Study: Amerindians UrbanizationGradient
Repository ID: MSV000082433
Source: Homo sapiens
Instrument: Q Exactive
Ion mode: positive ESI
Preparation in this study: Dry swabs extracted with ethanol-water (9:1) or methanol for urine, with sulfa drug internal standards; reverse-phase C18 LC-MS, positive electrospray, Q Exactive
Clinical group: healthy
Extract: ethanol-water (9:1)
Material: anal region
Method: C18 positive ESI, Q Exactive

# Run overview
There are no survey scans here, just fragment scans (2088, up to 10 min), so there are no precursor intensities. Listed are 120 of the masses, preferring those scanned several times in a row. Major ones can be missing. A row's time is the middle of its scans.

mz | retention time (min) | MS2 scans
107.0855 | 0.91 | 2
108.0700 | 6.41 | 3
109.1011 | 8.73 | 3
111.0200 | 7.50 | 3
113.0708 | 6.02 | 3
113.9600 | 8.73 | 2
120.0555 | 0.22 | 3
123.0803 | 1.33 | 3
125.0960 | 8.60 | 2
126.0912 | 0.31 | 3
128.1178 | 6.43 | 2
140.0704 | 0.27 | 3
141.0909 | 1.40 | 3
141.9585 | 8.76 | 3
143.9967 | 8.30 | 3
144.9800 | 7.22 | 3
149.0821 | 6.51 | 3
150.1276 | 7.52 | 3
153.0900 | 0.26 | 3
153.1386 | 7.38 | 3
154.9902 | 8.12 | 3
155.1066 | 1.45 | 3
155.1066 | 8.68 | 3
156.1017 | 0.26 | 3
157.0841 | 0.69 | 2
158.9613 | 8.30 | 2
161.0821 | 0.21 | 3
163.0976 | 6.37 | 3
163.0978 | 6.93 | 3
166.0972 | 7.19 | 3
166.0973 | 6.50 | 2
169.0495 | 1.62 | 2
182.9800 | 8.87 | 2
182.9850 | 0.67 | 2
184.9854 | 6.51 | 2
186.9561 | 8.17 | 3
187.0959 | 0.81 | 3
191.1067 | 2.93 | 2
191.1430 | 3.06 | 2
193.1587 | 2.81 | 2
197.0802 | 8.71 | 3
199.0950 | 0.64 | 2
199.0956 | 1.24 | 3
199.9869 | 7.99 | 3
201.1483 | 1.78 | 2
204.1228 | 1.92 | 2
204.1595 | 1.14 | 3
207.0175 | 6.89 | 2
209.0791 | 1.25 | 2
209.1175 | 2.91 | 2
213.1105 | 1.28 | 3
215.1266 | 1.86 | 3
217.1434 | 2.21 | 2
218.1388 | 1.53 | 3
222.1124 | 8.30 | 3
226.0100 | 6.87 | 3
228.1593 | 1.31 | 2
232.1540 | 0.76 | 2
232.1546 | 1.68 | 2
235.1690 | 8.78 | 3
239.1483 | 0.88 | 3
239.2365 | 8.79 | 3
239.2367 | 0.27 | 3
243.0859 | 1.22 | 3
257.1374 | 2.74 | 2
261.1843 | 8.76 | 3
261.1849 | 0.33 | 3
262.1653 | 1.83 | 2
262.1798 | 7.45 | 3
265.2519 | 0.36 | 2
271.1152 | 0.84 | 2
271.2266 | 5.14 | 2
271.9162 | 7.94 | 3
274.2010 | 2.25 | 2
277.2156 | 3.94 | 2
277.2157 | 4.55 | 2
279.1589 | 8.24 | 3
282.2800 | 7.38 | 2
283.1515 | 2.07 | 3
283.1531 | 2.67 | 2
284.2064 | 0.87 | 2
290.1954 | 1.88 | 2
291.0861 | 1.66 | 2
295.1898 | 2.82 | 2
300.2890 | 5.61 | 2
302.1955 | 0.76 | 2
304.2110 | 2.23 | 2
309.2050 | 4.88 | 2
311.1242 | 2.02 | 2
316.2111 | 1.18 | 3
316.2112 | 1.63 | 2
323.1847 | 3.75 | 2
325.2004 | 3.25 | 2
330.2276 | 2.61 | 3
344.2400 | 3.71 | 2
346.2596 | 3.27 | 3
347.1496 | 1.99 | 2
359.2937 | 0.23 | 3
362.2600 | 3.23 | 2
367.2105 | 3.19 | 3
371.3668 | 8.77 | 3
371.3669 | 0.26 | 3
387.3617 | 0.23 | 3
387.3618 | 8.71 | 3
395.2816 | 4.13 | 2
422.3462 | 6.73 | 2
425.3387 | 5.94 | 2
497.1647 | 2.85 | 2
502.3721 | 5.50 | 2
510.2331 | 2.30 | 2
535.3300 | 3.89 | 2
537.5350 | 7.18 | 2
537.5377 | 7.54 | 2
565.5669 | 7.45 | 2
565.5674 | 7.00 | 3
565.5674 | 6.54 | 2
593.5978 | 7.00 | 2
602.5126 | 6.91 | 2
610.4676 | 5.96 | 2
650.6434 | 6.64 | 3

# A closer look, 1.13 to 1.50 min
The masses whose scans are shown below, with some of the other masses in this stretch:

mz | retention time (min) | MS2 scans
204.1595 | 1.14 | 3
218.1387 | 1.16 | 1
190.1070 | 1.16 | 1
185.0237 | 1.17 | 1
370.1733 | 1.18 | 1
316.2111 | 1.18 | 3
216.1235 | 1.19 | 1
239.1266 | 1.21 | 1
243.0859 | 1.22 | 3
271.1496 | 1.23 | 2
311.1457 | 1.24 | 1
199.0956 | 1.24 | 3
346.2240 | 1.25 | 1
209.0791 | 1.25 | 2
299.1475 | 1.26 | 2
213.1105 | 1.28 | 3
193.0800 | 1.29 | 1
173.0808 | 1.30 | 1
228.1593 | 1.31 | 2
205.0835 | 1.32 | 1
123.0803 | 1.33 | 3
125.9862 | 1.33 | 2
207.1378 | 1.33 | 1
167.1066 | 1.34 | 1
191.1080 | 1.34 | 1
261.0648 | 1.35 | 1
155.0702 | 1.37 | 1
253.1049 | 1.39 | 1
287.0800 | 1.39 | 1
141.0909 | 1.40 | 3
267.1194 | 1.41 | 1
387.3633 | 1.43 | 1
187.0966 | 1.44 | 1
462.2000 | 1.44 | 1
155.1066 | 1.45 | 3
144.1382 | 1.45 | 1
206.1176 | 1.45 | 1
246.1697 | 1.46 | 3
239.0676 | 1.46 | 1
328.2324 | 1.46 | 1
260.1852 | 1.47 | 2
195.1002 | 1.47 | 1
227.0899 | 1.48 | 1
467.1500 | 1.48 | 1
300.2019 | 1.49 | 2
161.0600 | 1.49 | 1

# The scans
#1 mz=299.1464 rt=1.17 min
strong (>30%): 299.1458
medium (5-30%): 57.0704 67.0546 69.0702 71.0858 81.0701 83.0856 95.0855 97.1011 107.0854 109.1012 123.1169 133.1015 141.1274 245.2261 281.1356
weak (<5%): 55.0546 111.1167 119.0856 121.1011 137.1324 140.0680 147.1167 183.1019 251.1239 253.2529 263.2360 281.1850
Likely formula C13H24O6 ([M+Na]+, ion C13H24NaO6+). (p = 0.79).
Annotated peaks:
- 55.0546: C4H7+
- 57.0704: C4H9+
- 67.0546: C5H7+
- 69.0702: C5H9+
- 71.0858: C5H11+
- 81.0701: C6H9+
- 83.0856: C6H11+
- 95.0855: C7H11+
- 97.1011: C7H13+
- 107.0854: C8H11+
- 109.1012: C8H13+
- 111.1167: C8H15+
- 119.0856: C9H11+
- 123.1169: C9H15+
- 137.1324: C10H17+
- 141.1274: C9H17O+
- 147.1167: C11H15+
- 183.1019: C10H15O3+
- 251.1239: C12H20NaO4+
- 281.1356: C13H22NaO5+
- 299.1458: C13H24NaO6+ (precursor)

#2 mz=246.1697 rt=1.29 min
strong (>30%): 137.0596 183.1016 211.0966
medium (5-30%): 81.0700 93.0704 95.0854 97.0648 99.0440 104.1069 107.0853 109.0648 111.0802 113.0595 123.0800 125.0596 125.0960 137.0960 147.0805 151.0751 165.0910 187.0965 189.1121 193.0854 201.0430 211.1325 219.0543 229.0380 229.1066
Best ion formula, uncertain: C12H24NO4+. (p = 0.88).
Annotated peaks:
- 81.0700: C6H9+
- 93.0704: C7H9+
- 95.0854: C7H11+
- 97.0648: C6H9O+
- 99.0440: C5H7O2+
- 107.0853: C8H11+
- 109.0648: C7H9O+
- 111.0802: C7H11O+
- 113.0595: C6H9O2+
- 125.0596: C7H9O2+
- 137.0960: C9H13O+
- 147.0805: C10H11O+
- 151.0751: C9H11O2+
- 165.0910: C10H13O2+
- 183.1016: C10H15O3+
- 187.0965: C9H15O4+
- 189.1121: C9H17O4+
- 211.1325: C12H19O3+

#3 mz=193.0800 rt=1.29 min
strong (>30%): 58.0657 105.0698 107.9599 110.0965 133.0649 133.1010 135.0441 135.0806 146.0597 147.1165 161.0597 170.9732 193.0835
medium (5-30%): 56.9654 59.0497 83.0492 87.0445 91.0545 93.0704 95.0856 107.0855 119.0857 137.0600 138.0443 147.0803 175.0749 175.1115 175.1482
Fragments with one fitting formula: 119.0857 C9H11+, 107.0855 C8H11+, 105.0698 C8H9+, 93.0704 C7H9+, 91.0545 C7H7+. Formula: undetermined. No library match.

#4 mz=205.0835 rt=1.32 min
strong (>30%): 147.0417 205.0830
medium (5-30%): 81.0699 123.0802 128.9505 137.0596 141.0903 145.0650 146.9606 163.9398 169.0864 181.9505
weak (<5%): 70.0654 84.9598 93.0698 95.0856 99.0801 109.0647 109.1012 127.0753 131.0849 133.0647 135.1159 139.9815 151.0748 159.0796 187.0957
Best ion formula, uncertain: C10H14NaO3+. (p = 0.78).
Annotated peaks:
- 81.0699: C6H9+
- 127.0753: C7H11O2+
- 137.0596: C8H9O2+
- 141.0903: C8H13O2+
- 145.0650: C10H9O+
- 147.0417: C7H8NaO2+
- 169.0864: C9H13O3+
- 205.0830: C10H14NaO3+ (precursor)

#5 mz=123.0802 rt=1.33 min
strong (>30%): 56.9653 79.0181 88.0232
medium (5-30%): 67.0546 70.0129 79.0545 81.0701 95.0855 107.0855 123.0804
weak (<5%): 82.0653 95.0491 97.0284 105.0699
Likely formula C8H10O ([M+H]+, ion C8H11O+).

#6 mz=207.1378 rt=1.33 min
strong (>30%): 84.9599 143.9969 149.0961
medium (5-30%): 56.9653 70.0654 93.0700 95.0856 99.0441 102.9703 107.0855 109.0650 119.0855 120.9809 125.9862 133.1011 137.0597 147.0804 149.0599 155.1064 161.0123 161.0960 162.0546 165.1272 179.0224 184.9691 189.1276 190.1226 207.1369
The ion is C13H19O2+. A better scan would help confirm this. Much of the strong signal is not assigned to this ion.

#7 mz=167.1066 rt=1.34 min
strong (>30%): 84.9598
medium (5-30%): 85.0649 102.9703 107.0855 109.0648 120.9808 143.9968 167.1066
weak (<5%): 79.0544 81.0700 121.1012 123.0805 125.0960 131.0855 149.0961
Likely formula C10H14O2 ([M+H]+, ion C10H15O2+). Much of the strong signal is not assigned to this ion.

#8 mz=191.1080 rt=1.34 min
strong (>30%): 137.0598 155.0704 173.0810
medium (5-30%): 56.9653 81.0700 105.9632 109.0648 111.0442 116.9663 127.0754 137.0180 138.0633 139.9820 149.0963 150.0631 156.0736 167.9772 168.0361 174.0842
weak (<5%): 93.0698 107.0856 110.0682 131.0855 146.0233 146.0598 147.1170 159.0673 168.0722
Likely formula C12H14O2 ([M+H]+, ion C12H15O2+). Much of the strong signal is not assigned to this ion.

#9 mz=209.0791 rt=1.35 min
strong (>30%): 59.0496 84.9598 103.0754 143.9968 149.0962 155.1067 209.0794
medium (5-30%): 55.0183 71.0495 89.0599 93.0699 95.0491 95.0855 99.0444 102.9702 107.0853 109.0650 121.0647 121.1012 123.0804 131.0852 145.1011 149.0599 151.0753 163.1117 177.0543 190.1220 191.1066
Best ion formula, uncertain: C11H13O4+. A better scan would help confirm this. (p = 0.55).
Annotated peaks:
- 55.0183: C3H3O+
- 59.0496: C3H7O+
- 71.0495: C4H7O+
- 89.0599: C4H9O2+
- 93.0699: C7H9+
- 95.0491: C6H7O+
- 95.0855: C7H11+
- 99.0444: C5H7O2+
- 107.0853: C8H11+
- 109.0650: C7H9O+
- 121.0647: C8H9O+
- 131.0852: C10H11+
- 149.0599: C9H9O2+
- 151.0753: C9H11O2+
- 177.0543: C10H9O3+
- 209.0794: C11H13O4+ (precursor)

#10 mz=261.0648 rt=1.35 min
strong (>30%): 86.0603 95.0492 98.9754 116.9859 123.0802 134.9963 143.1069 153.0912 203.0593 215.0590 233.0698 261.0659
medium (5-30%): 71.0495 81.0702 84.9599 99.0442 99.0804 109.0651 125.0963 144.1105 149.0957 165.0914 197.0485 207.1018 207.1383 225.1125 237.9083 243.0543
Probably not a sample metabolite as such: calcium adduct ion, CaC9H17O6+. (p = 0.55)

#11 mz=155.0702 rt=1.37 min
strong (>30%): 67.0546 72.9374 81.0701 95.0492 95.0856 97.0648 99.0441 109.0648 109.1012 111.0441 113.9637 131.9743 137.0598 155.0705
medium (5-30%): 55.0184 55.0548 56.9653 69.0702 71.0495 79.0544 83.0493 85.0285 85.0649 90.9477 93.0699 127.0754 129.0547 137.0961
The ion is C8H11O3+. (p = 1.00).
Annotated peaks:
- 55.0184: C3H3O+
- 55.0548: C4H7+
- 67.0546: C5H7+
- 69.0702: C5H9+
- 71.0495: C4H7O+
- 79.0544: C6H7+
- 81.0701: C6H9+
- 83.0493: C5H7O+
- 85.0285: C4H5O2+
- 85.0649: C5H9O+
- 93.0699: C7H9+
- 95.0492: C6H7O+
- 97.0648: C6H9O+
- 99.0441: C5H7O2+
- 109.0648: C7H9O+
- 111.0441: C6H7O2+
- 127.0754: C7H11O2+
- 129.0547: C6H9O3+
- 137.0598: C8H9O2+
- 155.0705: C8H11O3+ (precursor)

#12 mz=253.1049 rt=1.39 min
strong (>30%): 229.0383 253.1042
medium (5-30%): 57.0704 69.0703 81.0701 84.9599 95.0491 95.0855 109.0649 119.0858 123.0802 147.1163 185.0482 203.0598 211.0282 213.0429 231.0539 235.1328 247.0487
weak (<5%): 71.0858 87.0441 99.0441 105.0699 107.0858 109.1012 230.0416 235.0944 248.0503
Best ion formula, uncertain: C11H18NaO5+.

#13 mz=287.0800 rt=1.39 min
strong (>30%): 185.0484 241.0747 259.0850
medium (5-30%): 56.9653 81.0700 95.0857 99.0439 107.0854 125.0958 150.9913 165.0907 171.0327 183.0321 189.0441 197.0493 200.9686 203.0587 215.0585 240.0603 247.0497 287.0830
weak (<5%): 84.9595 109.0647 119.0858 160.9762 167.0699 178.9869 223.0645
Reads as metal adduct ion. (p = 0.51)

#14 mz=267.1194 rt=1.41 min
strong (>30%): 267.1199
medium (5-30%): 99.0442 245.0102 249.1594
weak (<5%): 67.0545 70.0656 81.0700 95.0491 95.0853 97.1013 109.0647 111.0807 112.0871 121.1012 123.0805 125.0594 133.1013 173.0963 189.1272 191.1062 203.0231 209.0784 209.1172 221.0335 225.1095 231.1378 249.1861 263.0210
Neutral losses: C2H2O to 225.1095. Fragments with one fitting formula: 97.1013 C7H13+, 95.0853 C7H11+, 81.0700 C6H9+, 70.0656 C4H8N+, 67.0545 C5H7+. Formula: undetermined. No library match.

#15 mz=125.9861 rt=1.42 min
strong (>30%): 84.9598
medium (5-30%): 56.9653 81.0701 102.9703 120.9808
Probably not a sample metabolite as such: calcium adduct ion, CaC3H4NO2+. (p = 0.65)

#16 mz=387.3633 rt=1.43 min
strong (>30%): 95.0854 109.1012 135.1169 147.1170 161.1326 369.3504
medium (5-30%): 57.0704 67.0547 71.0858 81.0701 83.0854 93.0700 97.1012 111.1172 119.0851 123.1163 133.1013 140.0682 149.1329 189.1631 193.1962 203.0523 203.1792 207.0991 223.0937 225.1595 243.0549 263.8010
Tentatively Cholesterol, CC(C)CCCC(C)C1CCC2C3CC=C4CC(O)CCC4(C)C3CCC12C or a related isomer (C27H46O, [M+H]+). (p = 0.51). Likely class: Steroids and steroid derivatives.
Ranked candidates for C27H46O [M+H]+:
- Cholesterol, CC(C)CCCC(C)C1CCC2C3CC=C4CC(O)CCC4(C)C3CCC12C 0.13
- CC(C)CCCC(C)C1CC2C3CC=C4CC(O)CCC4(C)C3CCC2(C)C1 0.04
- CC(CCC(C)(C)C)C1CCC2C3CC=C4CC(O)CCC4(C)C3CCC12C 0.04
- none of these 0.79
Annotated peaks:
- 57.0704: C4H9+
- 67.0547: C5H7+
- 71.0858: C5H11+
- 81.0701: C6H9+
- 83.0854: C6H11+
- 93.0700: C7H9+
- 95.0854: C7H11+
- 97.1012: C7H13+
- 109.1012: C8H13+
- 111.1172: C8H15+
- 119.0851: C9H11+
- 123.1163: C9H15+
- 135.1169: C10H15+
- 147.1170: C11H15+
- 149.1329: C11H17+
- 161.1326: C12H17+
- 189.1631: C14H21+
- 193.1962: C14H25+
- 203.1792: C15H23+
- 369.3504: C27H45+

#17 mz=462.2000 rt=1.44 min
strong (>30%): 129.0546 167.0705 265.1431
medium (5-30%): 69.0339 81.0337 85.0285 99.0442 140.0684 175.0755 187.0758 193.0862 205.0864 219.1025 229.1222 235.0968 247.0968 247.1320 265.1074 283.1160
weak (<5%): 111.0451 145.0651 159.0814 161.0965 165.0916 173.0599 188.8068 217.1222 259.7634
Best ion formula, uncertain: C20H32NO11+. A better scan would help confirm this. (p = 0.70).
Annotated peaks:
- 69.0339: C4H5O+
- 81.0337: C5H5O+
- 85.0285: C4H5O2+
- 99.0442: C5H7O2+
- 129.0546: C6H9O3+
- 145.0651: C10H9O+
- 159.0814: C11H11O+
- 161.0965: C11H13O+
- 165.0916: C10H13O2+
- 167.0705: C9H11O3+
- 173.0599: C11H9O2+
- 175.0755: C11H11O2+
- 187.0758: C12H11O2+
- 193.0862: C11H13O3+
- 205.0864: C12H13O3+
- 217.1222: C14H17O2+
- 219.1025: C13H15O3+
- 229.1222: C15H17O2+
- 235.0968: C13H15O4+
- 247.0968: C14H15O4+
- 247.1320: C15H19O3+
- 265.1074: C14H17O5+
- 265.1431: C15H21O4+
- 283.1160: C14H19O6+

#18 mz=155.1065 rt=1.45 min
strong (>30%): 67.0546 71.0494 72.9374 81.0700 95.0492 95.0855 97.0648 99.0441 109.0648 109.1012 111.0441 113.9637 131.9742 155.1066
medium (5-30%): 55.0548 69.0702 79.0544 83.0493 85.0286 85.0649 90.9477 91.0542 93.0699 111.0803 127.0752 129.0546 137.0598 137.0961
Likely formula C9H14O2 ([M+H]+, ion C9H15O2+). (p = 0.84).
Annotated peaks:
- 55.0548: C4H7+
- 67.0546: C5H7+
- 69.0702: C5H9+
- 71.0494: C4H7O+
- 79.0544: C6H7+
- 81.0700: C6H9+
- 83.0493: C5H7O+
- 85.0286: C4H5O2+
- 85.0649: C5H9O+
- 91.0542: C7H7+
- 93.0699: C7H9+
- 95.0492: C6H7O+
- 95.0855: C7H11+
- 97.0648: C6H9O+
- 99.0441: C5H7O2+
- 109.0648: C7H9O+
- 109.1012: C8H13+
- 111.0441: C6H7O2+
- 111.0803: C7H11O+
- 127.0752: C7H11O2+
- 137.0961: C9H13O+
- 155.1066: C9H15O2+ (precursor)

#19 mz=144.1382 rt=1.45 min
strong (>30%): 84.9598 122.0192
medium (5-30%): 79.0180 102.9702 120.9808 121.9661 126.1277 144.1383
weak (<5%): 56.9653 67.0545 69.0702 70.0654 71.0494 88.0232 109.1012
Best ion formula, uncertain: C8H18NO+. Much of the strong signal is not assigned to this ion.

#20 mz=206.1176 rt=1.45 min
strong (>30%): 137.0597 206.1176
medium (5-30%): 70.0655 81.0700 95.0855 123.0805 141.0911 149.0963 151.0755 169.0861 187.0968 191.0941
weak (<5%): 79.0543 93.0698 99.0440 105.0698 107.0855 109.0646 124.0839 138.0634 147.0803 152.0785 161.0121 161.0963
Best ion formula, uncertain: C12H16NO2+. (p = 0.81).
Annotated peaks:
- 70.0655: C4H8N+
- 79.0543: C6H7+
- 81.0700: C6H9+
- 93.0698: C7H9+
- 95.0855: C7H11+
- 105.0698: C8H9+
- 107.0855: C8H11+
- 109.0646: C7H9O+
- 137.0597: C8H9O2+
- 141.0911: C8H13O2+
- 147.0803: C10H11O+
- 149.0963: C10H13O+
- 151.0755: C9H11O2+
- 191.0941: C11H13NO2+•
- 206.1176: C12H16NO2+ (precursor)

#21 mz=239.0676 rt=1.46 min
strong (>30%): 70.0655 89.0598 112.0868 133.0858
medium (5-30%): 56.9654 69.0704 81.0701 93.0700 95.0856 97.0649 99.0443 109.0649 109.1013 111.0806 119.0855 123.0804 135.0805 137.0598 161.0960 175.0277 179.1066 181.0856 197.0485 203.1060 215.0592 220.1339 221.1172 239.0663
Fragments with one fitting formula: 119.0855 C9H11+, 95.0856 C7H11+, 93.0700 C7H9+, 89.0598 C4H9O2+, 81.0701 C6H9+, 70.0655 C4H8N+, 69.0704 C5H9+. Often a marker: 89.0598 (polyethylene glycol unit), 70.0655 (proline immonium); isomers are possible. Formula: undetermined. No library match.

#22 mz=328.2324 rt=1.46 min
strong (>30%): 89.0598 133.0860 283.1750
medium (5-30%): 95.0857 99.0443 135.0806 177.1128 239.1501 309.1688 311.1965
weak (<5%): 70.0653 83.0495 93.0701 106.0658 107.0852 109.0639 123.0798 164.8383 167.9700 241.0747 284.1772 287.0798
Best ion formula, uncertain: C14H34NO7+. (p = 0.66).
Ranked candidates for C14H30O7 [M+NH4]+:
- CCOCCOCCOCCOCCOCCOCCO 0.19
- CCC(O)COCCOCCOCCOCCOCCO 0.08
- none of these 0.73
Annotated peaks:
- 89.0598: C4H9O2+
- 95.0857: C7H11+
- 99.0443: C5H7O2+
- 107.0852: C8H11+
- 135.0806: C9H11O+
- 177.1128: C8H17O4+
- 239.1501: C10H23O6+
- 283.1750: C12H27O7+

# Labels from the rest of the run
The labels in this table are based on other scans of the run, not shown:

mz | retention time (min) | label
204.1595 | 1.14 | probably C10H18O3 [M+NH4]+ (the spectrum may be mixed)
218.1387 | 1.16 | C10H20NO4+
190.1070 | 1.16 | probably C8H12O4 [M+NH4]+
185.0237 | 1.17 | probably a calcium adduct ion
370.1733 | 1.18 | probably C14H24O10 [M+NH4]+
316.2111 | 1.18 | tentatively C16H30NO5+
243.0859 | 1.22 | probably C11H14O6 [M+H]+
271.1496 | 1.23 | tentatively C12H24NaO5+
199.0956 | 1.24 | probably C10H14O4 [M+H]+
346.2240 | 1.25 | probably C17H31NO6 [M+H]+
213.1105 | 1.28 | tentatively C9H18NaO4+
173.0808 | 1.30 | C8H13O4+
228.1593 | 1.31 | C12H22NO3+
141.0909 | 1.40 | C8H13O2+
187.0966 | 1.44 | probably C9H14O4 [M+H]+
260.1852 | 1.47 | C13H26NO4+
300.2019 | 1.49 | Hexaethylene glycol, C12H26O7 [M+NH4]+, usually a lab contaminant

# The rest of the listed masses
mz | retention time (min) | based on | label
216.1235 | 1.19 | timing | probably [M+NH4]+ of the molecule that gives 199.0956 (C10H14O4)
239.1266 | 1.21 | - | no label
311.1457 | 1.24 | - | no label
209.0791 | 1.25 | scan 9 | tentatively C11H13O4+
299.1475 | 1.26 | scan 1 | probably C13H24O6 [M+Na]+
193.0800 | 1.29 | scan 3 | no label
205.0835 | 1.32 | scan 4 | tentatively C10H14NaO3+
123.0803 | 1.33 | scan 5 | probably C8H10O [M+H]+
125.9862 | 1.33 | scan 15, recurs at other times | probably a calcium adduct ion (perhaps background, or a peak's tail)
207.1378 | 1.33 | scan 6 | probably C13H19O2+ (the spectrum may be mixed)
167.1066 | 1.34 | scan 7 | probably C10H14O2 [M+H]+ (the spectrum may be mixed)
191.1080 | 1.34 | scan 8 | probably C12H14O2 [M+H]+ (the spectrum may be mixed)
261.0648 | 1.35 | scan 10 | probably a calcium adduct ion
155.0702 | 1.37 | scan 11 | C8H11O3+
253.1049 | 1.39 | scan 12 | tentatively C11H18NaO5+
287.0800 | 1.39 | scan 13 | probably a metal adduct ion
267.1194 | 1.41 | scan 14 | no label
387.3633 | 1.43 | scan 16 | tentatively Cholesterol or an isomer, C27H46O [M+H]+
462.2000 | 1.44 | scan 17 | tentatively C20H32NO11+
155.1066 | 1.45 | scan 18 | probably C9H14O2 [M+H]+
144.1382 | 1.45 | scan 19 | tentatively C8H18NO+ (the spectrum may be mixed)
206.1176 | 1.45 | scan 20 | tentatively C12H16NO2+
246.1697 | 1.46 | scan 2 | tentatively C12H24NO4+
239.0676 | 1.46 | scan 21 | no label
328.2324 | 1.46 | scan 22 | tentatively C14H34NO7+
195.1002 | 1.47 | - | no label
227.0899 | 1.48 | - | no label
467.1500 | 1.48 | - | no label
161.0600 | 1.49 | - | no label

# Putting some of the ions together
- At 1.24 min, 2 masses probably come from one molecule, C10H14O4: 199.0956 [M+H]+ and 216.1235 [M+NH4]+.